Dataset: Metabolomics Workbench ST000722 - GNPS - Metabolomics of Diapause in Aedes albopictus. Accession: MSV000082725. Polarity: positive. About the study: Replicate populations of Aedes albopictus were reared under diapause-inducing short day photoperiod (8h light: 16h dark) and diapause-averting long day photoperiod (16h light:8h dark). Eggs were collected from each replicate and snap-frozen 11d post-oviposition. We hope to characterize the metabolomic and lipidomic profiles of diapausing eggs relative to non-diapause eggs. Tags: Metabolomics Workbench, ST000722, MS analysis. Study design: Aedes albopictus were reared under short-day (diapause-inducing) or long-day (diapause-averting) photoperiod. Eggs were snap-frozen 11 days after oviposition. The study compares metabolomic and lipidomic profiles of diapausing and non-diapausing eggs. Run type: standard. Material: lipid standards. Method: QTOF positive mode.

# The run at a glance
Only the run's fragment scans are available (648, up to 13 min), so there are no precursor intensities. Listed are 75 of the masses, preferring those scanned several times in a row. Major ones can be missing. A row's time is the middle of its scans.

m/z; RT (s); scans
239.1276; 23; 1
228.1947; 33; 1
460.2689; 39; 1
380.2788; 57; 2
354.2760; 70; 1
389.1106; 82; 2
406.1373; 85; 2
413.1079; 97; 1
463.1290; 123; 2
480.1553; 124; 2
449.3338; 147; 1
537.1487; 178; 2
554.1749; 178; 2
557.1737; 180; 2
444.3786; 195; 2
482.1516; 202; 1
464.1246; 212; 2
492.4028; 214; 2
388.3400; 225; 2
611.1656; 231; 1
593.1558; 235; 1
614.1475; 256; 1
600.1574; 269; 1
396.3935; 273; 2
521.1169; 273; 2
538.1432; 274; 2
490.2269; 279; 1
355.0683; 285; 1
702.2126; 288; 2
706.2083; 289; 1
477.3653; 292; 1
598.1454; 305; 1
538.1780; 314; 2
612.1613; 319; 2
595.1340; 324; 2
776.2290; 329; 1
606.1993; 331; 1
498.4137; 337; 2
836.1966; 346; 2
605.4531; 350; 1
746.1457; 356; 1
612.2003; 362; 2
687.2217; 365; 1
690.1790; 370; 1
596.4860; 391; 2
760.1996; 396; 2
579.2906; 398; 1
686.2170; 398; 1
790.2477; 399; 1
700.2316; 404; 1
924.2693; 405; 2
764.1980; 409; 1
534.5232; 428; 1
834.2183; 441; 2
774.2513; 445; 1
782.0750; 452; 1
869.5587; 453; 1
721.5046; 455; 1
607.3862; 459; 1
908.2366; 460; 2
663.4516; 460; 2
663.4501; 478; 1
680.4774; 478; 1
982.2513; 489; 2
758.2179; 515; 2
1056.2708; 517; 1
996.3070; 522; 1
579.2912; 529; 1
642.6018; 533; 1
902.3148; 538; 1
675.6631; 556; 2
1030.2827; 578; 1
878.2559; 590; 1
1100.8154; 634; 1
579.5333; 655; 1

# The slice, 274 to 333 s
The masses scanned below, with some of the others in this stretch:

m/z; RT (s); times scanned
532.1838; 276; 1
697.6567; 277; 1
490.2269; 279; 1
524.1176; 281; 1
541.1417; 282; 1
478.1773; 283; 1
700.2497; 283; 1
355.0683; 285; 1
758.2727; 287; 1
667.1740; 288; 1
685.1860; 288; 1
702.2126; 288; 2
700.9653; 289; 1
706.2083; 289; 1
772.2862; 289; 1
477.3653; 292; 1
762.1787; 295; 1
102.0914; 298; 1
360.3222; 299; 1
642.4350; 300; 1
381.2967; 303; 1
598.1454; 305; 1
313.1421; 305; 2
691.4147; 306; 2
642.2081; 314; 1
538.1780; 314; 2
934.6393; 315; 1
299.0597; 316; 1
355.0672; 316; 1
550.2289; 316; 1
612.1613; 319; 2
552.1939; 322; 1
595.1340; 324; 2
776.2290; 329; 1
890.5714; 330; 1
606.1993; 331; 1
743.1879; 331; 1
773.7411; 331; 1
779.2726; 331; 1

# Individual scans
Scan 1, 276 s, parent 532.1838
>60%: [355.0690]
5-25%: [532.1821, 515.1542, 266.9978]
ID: Likely siloxane background ion. Estimated probability 0.95.

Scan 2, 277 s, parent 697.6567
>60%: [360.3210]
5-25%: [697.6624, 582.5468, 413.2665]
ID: Ion formula probably C44H86N2NaO2+. Estimated probability 0.76.
Assigned peaks: 697.6624 = precursor | 360.3210 = C22H43NNaO+

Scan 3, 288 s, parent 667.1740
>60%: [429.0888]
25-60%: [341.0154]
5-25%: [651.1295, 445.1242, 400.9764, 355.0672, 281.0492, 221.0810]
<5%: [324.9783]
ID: Likely siloxane background ion. Estimated probability 0.95.

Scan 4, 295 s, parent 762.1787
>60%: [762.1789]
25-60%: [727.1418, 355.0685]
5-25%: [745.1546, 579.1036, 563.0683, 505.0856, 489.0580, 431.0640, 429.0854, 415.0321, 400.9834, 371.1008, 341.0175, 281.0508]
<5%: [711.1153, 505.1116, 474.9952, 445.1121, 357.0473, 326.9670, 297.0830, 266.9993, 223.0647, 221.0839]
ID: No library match. Formula: undetermined. Losses from the precursor: NH3 to 745.1546, H2O + NH3 to 727.1418.

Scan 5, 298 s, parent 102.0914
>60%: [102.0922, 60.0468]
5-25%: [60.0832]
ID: Ion formula probably C5H12NO+.

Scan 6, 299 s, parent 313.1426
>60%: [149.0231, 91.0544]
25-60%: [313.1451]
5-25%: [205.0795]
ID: Likely Benzyl butyl phthalate, CCCCOC(=O)c1ccccc1C(=O)OCc1ccccc1 or a close isomer (C19H20O4, [M+H]+). Estimated probability 0.84. Class: Benzene and substituted derivatives.
Assigned peaks: 313.1451 = precursor | 149.0231 = C8H5O3+ loss of C11H16O | 91.0544 = C7H7+

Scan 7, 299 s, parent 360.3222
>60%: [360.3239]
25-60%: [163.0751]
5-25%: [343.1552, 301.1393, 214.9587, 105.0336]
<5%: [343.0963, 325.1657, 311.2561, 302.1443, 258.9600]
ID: Ion formula probably C22H43NNaO+. This ion alone may not settle the call.

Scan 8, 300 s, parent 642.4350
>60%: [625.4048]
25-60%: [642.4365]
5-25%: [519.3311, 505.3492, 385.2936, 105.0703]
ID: Ion formula probably C38H60NO7+.

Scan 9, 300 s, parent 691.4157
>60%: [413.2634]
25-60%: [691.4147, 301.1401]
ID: Ion formula probably C40H60NaO8+. Estimated probability 0.88.
Assigned peaks: 691.4147 = precursor | 413.2634 = C24H38NaO4+ | 301.1401 = C16H22NaO4+

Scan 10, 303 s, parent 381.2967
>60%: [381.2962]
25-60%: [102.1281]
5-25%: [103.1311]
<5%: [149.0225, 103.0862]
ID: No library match. Formula: undetermined. Small ions: 103.0862 C4H11N2O+, 102.1281 C6H16N+.

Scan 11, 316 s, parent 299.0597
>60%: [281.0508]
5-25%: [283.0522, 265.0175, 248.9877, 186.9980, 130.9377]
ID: Likely siloxane background ion. Estimated probability 0.95.

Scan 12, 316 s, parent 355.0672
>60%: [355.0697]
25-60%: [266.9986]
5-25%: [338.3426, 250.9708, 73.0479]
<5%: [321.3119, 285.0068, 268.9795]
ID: Likely siloxane background ion. Estimated probability 0.95.

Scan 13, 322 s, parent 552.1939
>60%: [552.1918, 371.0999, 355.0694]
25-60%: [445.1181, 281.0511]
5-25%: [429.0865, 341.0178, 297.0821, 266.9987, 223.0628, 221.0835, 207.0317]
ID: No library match. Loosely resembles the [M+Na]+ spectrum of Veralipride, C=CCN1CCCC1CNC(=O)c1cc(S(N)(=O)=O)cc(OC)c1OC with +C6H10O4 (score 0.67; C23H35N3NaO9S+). Formula: undetermined.

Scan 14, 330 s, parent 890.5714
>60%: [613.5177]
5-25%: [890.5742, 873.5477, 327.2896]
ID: Likely formula C46H81O13P ([M+NH4]+, ion C46H85NO13P+). Estimated probability 0.99. Class: Glycerophospholipids.
Assigned peaks: 890.5742 = precursor | 873.5477 = C46H82O13P+ loss of NH3 | 613.5177 = C40H69O4+ | 327.2896 = C20H39O3+

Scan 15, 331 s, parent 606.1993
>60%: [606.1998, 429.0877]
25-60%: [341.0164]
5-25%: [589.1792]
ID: Likely siloxane background ion. Estimated probability 0.95.

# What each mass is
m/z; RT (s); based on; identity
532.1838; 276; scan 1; probably a siloxane background ion
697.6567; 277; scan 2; tentatively C44H86N2NaO2+
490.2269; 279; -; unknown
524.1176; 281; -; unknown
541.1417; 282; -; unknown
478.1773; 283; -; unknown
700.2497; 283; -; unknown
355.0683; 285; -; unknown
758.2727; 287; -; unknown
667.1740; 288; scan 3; probably a siloxane background ion
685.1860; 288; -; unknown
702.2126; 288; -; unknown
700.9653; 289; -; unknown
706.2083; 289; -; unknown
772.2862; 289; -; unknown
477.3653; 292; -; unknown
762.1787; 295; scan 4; unknown
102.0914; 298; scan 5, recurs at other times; tentatively C5H12NO+ (perhaps background, or a peak's tail)
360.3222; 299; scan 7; tentatively C22H43NNaO+
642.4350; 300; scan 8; tentatively C38H60NO7+
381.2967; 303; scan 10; unknown
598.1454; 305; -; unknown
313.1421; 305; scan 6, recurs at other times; likely Benzyl butyl phthalate or an isomer, C19H20O4 [M+H]+, usually a lab contaminant (perhaps background, or a peak's tail)
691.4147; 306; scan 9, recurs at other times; tentatively C40H60NaO8+ (perhaps background, or a peak's tail)
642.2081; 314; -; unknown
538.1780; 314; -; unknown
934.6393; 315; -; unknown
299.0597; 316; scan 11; probably a siloxane background ion
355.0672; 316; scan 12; probably a siloxane background ion
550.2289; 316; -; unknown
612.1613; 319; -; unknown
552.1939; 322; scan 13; unknown
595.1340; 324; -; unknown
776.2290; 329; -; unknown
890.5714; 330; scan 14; probably C46H81O13P [M+NH4]+
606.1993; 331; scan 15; probably a siloxane background ion
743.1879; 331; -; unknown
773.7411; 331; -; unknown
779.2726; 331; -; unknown